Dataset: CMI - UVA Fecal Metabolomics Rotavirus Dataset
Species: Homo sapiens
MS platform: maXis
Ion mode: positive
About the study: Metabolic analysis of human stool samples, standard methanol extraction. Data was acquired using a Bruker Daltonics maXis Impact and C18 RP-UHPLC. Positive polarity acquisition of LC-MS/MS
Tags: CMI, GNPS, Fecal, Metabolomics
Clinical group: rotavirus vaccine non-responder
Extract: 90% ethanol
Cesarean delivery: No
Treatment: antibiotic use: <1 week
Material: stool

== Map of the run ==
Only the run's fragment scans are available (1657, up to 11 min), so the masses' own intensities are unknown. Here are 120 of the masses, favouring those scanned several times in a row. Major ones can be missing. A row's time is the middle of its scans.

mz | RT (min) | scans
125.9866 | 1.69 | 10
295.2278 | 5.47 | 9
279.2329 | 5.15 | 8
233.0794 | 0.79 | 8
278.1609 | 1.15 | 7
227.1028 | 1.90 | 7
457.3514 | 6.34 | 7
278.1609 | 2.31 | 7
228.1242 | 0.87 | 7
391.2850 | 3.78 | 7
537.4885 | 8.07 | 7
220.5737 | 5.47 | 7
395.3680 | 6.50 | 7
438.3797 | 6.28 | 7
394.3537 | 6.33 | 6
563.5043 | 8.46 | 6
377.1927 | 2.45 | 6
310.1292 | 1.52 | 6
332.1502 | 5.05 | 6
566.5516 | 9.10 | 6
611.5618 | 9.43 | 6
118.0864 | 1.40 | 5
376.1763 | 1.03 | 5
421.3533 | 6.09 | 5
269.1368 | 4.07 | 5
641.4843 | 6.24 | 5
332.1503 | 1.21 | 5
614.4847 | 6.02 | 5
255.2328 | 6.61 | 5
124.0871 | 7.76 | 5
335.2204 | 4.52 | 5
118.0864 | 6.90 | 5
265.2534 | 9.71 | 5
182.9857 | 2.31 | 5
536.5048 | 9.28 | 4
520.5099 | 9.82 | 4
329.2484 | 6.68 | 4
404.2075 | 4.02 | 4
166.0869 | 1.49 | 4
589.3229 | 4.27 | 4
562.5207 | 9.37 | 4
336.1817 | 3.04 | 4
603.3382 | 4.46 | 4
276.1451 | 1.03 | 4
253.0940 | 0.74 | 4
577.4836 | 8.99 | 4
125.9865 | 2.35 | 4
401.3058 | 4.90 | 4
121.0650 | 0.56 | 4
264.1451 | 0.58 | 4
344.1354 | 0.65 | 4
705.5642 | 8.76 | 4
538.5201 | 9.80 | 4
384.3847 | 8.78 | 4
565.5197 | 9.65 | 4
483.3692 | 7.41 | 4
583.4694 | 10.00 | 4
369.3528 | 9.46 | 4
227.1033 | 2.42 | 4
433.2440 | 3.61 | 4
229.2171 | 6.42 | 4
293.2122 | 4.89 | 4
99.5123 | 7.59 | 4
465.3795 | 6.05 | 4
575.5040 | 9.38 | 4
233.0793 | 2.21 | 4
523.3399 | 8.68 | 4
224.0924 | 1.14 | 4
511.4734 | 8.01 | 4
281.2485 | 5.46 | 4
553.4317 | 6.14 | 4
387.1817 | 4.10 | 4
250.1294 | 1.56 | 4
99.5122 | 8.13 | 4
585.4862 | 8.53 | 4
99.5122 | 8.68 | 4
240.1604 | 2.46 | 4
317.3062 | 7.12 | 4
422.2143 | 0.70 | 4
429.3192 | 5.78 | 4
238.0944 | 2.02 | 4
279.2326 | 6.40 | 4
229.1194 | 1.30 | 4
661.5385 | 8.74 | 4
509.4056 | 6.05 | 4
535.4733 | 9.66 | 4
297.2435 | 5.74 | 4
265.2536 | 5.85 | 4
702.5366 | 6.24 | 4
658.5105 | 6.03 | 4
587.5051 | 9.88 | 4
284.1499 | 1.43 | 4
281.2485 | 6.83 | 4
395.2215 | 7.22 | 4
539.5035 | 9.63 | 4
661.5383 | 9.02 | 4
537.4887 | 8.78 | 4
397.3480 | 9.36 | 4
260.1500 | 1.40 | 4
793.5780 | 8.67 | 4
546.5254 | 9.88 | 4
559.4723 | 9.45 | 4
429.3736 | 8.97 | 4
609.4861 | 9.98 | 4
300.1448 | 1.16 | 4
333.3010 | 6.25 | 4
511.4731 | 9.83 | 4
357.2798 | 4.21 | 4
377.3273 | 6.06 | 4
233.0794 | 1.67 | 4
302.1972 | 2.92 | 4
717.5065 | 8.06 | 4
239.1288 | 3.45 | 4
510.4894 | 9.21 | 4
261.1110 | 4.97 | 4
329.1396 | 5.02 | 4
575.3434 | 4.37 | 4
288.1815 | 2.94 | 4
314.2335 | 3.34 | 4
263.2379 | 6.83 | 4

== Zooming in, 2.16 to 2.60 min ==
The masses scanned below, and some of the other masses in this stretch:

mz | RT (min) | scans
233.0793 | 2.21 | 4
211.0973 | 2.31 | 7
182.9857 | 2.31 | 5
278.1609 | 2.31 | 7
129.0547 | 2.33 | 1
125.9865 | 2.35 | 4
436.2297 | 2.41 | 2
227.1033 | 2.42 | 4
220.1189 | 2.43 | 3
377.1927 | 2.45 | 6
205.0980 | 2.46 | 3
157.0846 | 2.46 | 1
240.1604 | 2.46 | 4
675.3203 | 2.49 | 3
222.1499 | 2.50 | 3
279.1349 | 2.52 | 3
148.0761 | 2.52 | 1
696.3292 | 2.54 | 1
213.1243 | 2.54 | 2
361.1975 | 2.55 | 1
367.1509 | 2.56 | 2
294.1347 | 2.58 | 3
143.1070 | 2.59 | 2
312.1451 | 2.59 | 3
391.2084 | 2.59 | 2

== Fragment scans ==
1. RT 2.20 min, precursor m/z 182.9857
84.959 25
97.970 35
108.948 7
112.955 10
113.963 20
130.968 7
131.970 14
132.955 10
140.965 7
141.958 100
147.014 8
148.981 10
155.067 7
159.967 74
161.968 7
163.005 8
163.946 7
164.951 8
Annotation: Likely inorganic or metal-containing ion. (p = 0.80)

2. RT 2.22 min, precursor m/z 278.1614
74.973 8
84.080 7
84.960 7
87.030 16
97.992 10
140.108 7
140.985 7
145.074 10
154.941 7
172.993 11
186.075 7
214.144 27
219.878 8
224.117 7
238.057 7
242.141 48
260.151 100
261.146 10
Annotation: Likely formula C12H23NO6 ([M+H]+, ion C12H24NO6+). A better scan would help confirm this. (p = 0.92).
Peak assignments:
  140.108 C8H14NO+
  214.144 C11H20NO3+ (loss of CH2O2 + H2O)
  260.151 C12H22NO5+ (loss of H2O)

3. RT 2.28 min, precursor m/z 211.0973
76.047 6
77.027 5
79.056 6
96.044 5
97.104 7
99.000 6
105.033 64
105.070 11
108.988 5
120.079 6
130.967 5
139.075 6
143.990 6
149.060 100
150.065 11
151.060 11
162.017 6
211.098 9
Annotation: Likely formula C11H14O4 ([M+H]+, ion C11H15O4+). (p = 0.98).
Peak assignments:
  105.033 C7H5O+
  105.070 C8H9+
  139.075 C8H11O2+ (loss of C3H4O2)
  149.060 C9H9O2+ (loss of C2H6O2)
  211.098 precursor

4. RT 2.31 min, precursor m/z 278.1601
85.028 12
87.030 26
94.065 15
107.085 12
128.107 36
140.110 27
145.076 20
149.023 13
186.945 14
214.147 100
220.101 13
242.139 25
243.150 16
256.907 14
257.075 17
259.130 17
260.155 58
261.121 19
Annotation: Composition C12H24NO6+; not identified further. A better scan would help confirm this. Some main peaks are unassigned, so the spectrum may be mixed.

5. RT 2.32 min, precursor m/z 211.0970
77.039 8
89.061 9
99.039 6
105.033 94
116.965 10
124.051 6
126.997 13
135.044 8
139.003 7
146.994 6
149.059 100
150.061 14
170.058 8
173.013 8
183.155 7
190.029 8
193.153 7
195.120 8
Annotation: Likely 2-(2-Hydroxyethoxy)ethyl benzoate, O=C(OCCOCCO)c1ccccc1 (C11H14O4, [M+H]+). (p = 0.77). Class: Benzene and substituted derivatives. A better scan would help confirm this.
Candidates for C11H14O4 [M+H]+, with the chance of each:
  77% 2-(2-Hydroxyethoxy)ethyl benzoate, O=C(OCCOCCO)c1ccccc1
  23% not listed
Peak assignments:
  77.039 C6H5+ phenyl
  105.033 C7H5O+ benzoyl
  135.044 C8H7O2+ (piece *COC(=O)c1ccccc1)
  149.059 C9H9O2+ (piece *CCOC(=O)c1ccccc1)

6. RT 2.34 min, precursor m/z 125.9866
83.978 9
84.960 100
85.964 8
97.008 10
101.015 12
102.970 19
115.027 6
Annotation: Likely calcium adduct ion: CaC3H4NO2+. (p = 0.65)

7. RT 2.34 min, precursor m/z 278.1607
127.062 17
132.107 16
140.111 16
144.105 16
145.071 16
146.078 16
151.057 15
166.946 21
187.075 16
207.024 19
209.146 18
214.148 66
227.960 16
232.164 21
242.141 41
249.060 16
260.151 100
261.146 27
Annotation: Composition C12H24NO6+; not identified further. A better scan would help confirm this. Some main peaks are unassigned, so the spectrum may be mixed.

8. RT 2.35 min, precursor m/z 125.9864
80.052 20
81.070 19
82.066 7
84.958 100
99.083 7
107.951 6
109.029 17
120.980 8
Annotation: Likely inorganic or metal-containing ion. (p = 0.80)

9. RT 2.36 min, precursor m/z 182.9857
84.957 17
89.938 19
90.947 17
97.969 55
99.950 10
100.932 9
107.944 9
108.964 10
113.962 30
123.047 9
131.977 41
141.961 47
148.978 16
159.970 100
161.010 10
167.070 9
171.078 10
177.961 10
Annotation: Likely inorganic or metal-containing ion. (p = 0.65)

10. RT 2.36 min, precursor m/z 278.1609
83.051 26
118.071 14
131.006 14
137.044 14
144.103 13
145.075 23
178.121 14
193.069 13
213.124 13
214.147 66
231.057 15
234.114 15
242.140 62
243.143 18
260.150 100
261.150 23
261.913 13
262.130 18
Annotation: Composition C12H24NO6+; not identified further. A better scan would help confirm this.

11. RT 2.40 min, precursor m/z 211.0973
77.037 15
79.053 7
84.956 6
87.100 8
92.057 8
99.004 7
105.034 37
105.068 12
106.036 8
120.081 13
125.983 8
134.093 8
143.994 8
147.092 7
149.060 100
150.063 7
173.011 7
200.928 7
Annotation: Small ions: 147.092 C9H11N2+, 120.081 C8H10N+. Formula: undetermined. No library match.

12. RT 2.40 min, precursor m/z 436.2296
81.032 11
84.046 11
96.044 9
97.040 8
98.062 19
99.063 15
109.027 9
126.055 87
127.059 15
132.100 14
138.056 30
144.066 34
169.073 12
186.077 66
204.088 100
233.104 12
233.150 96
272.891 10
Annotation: Likely formula C18H33N3O9 ([M+H]+, ion C18H34N3O9+). (p = 0.94). Class: Organooxygen compounds.
Candidates for C18H33N3O9 [M+H]+, with the chance of each:
  10% CC(=O)NC1C(OC(C)C(N)C(=O)NC(CC(C)C)C(=O)O)OC(CO)C(O)C1O (in silico)
  6% CCC(C)C(NC(=O)C(N)C(C)OC1OC(CO)C(O)C(O)C1NC(C)=O)C(=O)O (in silico)
  84% not listed
Peak assignments:
  81.032 C3H3N3+•
  96.044 C5H6NO+
  97.040 C4H5N2O+
  126.055 C6H8NO2+
  138.056 C7H8NO2+
  144.066 C6H10NO3+
  186.077 C8H12NO4+
  233.104 C13H15NO3+•
  233.150 C10H21N2O4+

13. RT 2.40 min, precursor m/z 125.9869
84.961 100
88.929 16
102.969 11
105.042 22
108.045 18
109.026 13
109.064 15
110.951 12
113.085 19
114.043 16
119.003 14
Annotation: Likely calcium adduct ion: CaC3H4NO2+. A better scan would help confirm this. (p = 0.88)

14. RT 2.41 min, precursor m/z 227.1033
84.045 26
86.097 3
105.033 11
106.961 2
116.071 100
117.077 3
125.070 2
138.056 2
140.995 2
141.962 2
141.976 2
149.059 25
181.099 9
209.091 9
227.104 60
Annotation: Likely formula C10H14N2O4 ([M+H]+, ion C10H15N2O4+). (p = 0.82). Class: Carboxylic acids and derivatives.
Candidates for C10H14N2O4 [M+H]+, with the chance of each:
  50% PyroGlu-Pro, O=C1CCC(C(=O)N2CCCC2C(=O)O)N1
  5% CC1=NC(C(=O)N2CCCC2C(=O)O)CO1
  3% Cyclo(Pro-Glu), O=C(O)CCC1NC(=O)C2CCCN2C1=O
  42% not listed
Peak assignments:
  84.045 C4H6NO+
  105.033 C7H5O+
  116.071 C5H10NO2+
  149.059 C9H9O2+ (loss of CH6N2O2)
  227.104 precursor

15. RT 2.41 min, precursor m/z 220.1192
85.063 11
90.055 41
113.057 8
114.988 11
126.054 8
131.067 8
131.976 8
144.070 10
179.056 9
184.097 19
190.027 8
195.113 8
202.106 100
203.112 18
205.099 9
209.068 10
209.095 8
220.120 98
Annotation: Mass differences fit 2 H2O to 184.097. Small ions: 90.055 C3H8NO2+. Formula: undetermined. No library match.

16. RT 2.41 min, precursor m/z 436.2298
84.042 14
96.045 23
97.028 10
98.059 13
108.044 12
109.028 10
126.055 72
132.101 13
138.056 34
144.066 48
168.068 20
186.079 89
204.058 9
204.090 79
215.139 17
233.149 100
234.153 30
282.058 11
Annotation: Likely formula C18H33N3O9 ([M+H]+, ion C18H34N3O9+). (p = 0.94). Class: Organooxygen compounds.
Candidates for C18H33N3O9 [M+H]+, with the chance of each:
  10% CC(=O)NC1C(OC(C)C(N)C(=O)NC(CC(C)C)C(=O)O)OC(CO)C(O)C1O (in silico)
  6% CCC(C)C(NC(=O)C(N)C(C)OC1OC(CO)C(O)C(O)C1NC(C)=O)C(=O)O (in silico)
  84% not listed
Peak assignments:
  96.045 C5H6NO+
  97.028 C5H5O2+
  98.059 C5H8NO+
  108.044 C6H6NO+
  109.028 C6H5O2+
  126.055 C6H8NO2+
  132.101 C6H14NO2+
  138.056 C7H8NO2+
  144.066 C6H10NO3+
  168.068 C11H8N2+•
  186.079 C11H10N2O+•
  204.090 C11H12N2O2+•
  215.139 C10H19N2O3+
  233.149 C10H21N2O4+
  282.058 C7H12N3O9+

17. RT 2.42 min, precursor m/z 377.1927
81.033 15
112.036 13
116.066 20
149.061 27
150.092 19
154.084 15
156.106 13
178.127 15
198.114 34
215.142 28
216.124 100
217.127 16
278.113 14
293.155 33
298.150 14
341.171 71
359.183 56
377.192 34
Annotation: Likely formula C16H28N2O8 ([M+H]+, ion C16H29N2O8+). A better scan would help confirm this. (p = 0.75).
Peak assignments:
  81.033 C5H5O+
  150.092 C9H12NO+
  198.114 C10H16NO3+
  216.124 C10H18NO4+
  298.150 C11H24NO8+ (loss of C5H5N)
  341.171 C16H25N2O6+ (loss of 2 H2O)
  359.183 C16H27N2O7+ (loss of H2O)
  377.192 precursor

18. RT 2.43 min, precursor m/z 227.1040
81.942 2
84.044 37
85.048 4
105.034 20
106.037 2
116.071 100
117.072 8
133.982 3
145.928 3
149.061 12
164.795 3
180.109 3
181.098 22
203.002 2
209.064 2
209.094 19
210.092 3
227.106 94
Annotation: Mass differences fit H2O to 209.094, CH2O2 to 181.098. Small ions: 116.071 C5H10NO2+. Formula: undetermined. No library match.

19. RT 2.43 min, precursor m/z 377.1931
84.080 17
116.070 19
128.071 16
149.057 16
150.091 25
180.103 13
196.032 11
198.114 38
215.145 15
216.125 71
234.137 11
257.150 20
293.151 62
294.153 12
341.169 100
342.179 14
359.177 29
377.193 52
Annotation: Likely formula C16H28N2O8 ([M+H]+, ion C16H29N2O8+).

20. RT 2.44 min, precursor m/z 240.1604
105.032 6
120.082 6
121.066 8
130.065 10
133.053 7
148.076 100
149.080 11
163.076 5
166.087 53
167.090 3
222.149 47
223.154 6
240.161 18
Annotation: Composition C13H22NO3+; not identified further. A better scan would help confirm this.

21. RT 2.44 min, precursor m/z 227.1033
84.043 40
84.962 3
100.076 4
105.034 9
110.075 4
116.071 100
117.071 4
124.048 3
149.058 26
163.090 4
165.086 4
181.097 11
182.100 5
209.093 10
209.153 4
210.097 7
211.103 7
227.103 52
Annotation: Likely formula C10H14N2O4 ([M+H]+, ion C10H15N2O4+). (p = 0.82). Class: Carboxylic acids and derivatives.
Peak assignments:
  105.034 C7H5O+
  116.071 C5H10NO2+
  117.071 C9H9+
  181.097 C9H13N2O2+ (loss of CH2O2)
  209.093 C10H13N2O3+ (loss of H2O)
  227.103 precursor

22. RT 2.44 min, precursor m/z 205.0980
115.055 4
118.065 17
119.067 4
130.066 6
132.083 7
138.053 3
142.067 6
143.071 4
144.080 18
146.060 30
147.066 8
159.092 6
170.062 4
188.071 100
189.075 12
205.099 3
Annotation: Neutral formula C11H12N2O2 ([M+H]+); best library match Tryptophan, SMILES NC(Cc1c[nH]c2ccccc12)C(=O)O. Ambiguous: O=C(O)CNCc1c[nH]c2ccccc12 fits too. Class: Organoheterocyclic compounds / Indoles and derivatives.
Peak assignments:
  115.055 C9H7+ (loss of C2H6N2O2)
  118.065 C8H8N+ (loss of C3H5NO2)
  130.066 C9H8N+ (loss of C2H5NO2)
  144.080 C10H10N+ (loss of CH3NO2)
  146.060 C9H8NO+ (loss of C2H5NO)
  159.092 C10H11N2+ (loss of CH2O2)
  188.071 C11H10NO2+ (loss of NH3)
  205.099 precursor

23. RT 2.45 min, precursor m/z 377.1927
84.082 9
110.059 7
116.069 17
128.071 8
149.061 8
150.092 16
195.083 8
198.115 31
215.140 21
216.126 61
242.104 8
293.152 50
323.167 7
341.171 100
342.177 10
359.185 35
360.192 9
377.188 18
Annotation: Likely formula C16H28N2O8 ([M+H]+, ion C16H29N2O8+). A better scan would help confirm this. (p = 0.75).
Peak assignments:
  84.082 C5H10N+
  110.059 C6H8NO+
  128.071 C6H10NO2+
  149.061 C9H9O2+
  150.092 C9H12NO+
  198.115 C13H14N2+•
  215.140 C10H19N2O3+
  216.126 C13H16N2O+•
  341.171 C16H25N2O6+ (loss of 2 H2O)

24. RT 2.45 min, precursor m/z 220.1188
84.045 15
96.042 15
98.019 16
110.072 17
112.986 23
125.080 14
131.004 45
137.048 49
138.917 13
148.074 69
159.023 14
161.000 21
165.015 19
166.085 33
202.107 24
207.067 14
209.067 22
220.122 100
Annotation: Mass differences fit H2O to 202.107. Small ions: 110.072 C5H8N3+, 84.045 C4H6NO+. Formula: undetermined. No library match.

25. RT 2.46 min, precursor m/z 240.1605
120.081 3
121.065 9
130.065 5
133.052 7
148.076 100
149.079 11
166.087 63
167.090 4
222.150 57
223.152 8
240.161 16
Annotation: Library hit: Salbutamol; C13H21NO3; [M+H]+; C(O)(CNC(C)(C)C)c1ccc(O)c(CO)c1. Class: Benzenoids / Benzene and substituted derivatives.
Peak assignments:
  121.065 C8H9O+
  130.065 C9H8N+
  166.087 C9H12NO2+ (loss of C4H10O)
  222.150 C13H20NO2+ (loss of H2O)
  240.161 precursor

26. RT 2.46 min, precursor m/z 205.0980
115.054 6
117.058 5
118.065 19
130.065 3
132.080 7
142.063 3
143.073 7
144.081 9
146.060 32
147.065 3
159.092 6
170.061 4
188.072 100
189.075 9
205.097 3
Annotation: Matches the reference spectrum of Tryptophan. Formula C11H12N2O2, ion [M+H]+, structure c1ccc2c(CC(N)C(=O)O)c[nH]c2c1. Could also be O=C(O)CNCc1c[nH]c2ccccc12. Class: Organoheterocyclic compounds / Indoles and derivatives.
Peak assignments:
  115.054 C9H7+ (loss of C2H6N2O2)
  118.065 C8H8N+ (loss of C3H5NO2)
  130.065 C9H8N+ (loss of C2H5NO2)
  132.080 C9H10N+ (loss of C2H3NO2)
  144.081 C10H10N+ (loss of CH3NO2)
  146.060 C9H8NO+ (loss of C2H5NO)
  159.092 C10H11N2+ (loss of CH2O2)
  188.072 C11H10NO2+ (loss of NH3)
  205.097 precursor

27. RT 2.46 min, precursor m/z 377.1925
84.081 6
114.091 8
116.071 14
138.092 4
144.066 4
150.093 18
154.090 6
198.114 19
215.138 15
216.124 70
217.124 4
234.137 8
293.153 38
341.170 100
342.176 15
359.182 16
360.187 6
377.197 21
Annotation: Likely formula C16H28N2O8 ([M+H]+, ion C16H29N2O8+). (p = 0.96). Class: Carboxylic acids and derivatives.
Candidates for C16H28N2O8 [M+H]+, with the chance of each:
  14% CC(C)C(NCC(=O)C(O)C(O)C(O)CO)C(=O)N1CCCC1C(=O)O (in silico)
  86% not listed
Peak assignments:
  84.081 C5H10N+
  114.091 C6H12NO+
  116.071 C5H10NO2+
  138.092 C8H12NO+
  144.066 C6H10NO3+
  216.124 C10H18NO4+
  341.170 C16H25N2O6+ (loss of 2 H2O)
  359.182 C16H27N2O7+ (loss of H2O)
  377.197 precursor

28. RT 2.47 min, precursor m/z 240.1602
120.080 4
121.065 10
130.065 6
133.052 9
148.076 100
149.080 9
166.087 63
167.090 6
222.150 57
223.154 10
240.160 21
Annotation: Level 2: Salbutamol | C13H21NO3 | [M+H]+ | CC(C)(C)NCC(O)c1ccc(O)c(CO)c1. Compound class: Benzenoids > Benzene and substituted derivatives.
Peak assignments:
  121.065 C8H9O+
  130.065 C9H8N+
  166.087 C9H12NO2+ (loss of C4H10O)
  222.150 C13H20NO2+ (loss of H2O)
  240.160 precursor

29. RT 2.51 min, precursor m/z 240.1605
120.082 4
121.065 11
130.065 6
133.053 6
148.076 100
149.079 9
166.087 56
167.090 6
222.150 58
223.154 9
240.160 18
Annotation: [M+H]+ of Salbutamol (C13H21NO3); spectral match. CC(C)(C)NCC(O)c1ccc(O)c(CO)c1. Belongs to Benzenoids / Benzene and substituted derivatives.
Peak assignments:
  121.065 C8H9O+
  130.065 C9H8N+
  166.087 C9H12NO2+ (loss of C4H10O)
  222.150 C13H20NO2+ (loss of H2O)
  240.160 precursor

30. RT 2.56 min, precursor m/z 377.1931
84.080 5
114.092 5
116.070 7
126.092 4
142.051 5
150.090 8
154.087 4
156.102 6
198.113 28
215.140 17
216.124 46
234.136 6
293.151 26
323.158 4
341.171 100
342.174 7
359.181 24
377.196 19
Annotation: Likely formula C16H28N2O8 ([M+H]+, ion C16H29N2O8+). (p = 0.96). Class: Carboxylic acids and derivatives.
Candidates for C16H28N2O8 [M+H]+, with the chance of each:
  11% CC(C)C(NCC(=O)C(O)C(O)C(O)CO)C(=O)N1CCCC1C(=O)O (in silico)
  89% not listed
Peak assignments:
  84.080 C5H10N+
  114.092 C6H12NO+
  116.070 C5H10NO2+
  126.092 C7H12NO+
  142.051 C6H8NO3+
  154.087 C8H12NO2+
  156.102 C8H14NO2+
  198.113 C10H16NO3+
  215.140 C10H19N2O3+
  216.124 C10H18NO4+
  293.151 C15H21N2O4+
  341.171 C16H25N2O6+ (loss of 2 H2O)
  359.181 C16H27N2O7+ (loss of H2O)

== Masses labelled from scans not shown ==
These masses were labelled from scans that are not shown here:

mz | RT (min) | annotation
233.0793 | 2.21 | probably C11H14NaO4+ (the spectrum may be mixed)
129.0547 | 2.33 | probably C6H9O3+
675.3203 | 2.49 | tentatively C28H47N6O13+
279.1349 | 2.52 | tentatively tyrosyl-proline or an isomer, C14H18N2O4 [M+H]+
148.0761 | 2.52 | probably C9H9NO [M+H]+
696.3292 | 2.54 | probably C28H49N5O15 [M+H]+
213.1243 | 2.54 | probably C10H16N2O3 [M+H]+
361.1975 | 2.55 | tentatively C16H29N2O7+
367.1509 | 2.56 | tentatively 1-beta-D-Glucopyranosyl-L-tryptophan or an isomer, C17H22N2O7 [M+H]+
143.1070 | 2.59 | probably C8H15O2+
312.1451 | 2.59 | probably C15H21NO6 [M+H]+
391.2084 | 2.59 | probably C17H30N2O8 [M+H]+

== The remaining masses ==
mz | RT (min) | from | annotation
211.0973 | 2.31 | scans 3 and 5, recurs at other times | likely 2-(2-Hydroxyethoxy)ethyl benzoate, C11H14O4 [M+H]+, usually a lab contaminant (perhaps background, or a peak's tail)
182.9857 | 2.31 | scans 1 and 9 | probably an inorganic or metal-containing ion
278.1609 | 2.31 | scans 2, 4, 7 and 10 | probably C12H23NO6 [M+H]+
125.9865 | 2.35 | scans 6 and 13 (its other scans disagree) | probably a calcium adduct ion
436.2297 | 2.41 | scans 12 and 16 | probably C18H33N3O9 [M+H]+
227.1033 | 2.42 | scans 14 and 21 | probably C10H14N2O4 [M+H]+
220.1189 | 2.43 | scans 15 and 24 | no label
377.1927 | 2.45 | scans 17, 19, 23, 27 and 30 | probably C16H28N2O8 [M+H]+
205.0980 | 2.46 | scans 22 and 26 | putatively Tryptophan or an isomer, C11H12N2O2 [M+H]+
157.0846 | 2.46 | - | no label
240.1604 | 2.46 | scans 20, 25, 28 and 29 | putatively Salbutamol, C13H21NO3 [M+H]+
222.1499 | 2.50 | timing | probably [M+H-H2O]+ of the molecule that gives 240.1604 (putatively Salbutamol)
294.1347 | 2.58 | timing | probably [M+H-H2O]+ of the molecule that gives 312.1451 (C15H21NO6)

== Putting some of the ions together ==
- At 2.46 min, 2 masses probably come from one molecule, putatively Salbutamol (C13H21NO3): 240.1604 [M+H]+ and 222.1499 [M+H-H2O]+.
- At 2.59 min, 2 masses probably come from one molecule, C15H21NO6: 312.1451 [M+H]+ and 294.1347 [M+H-H2O]+.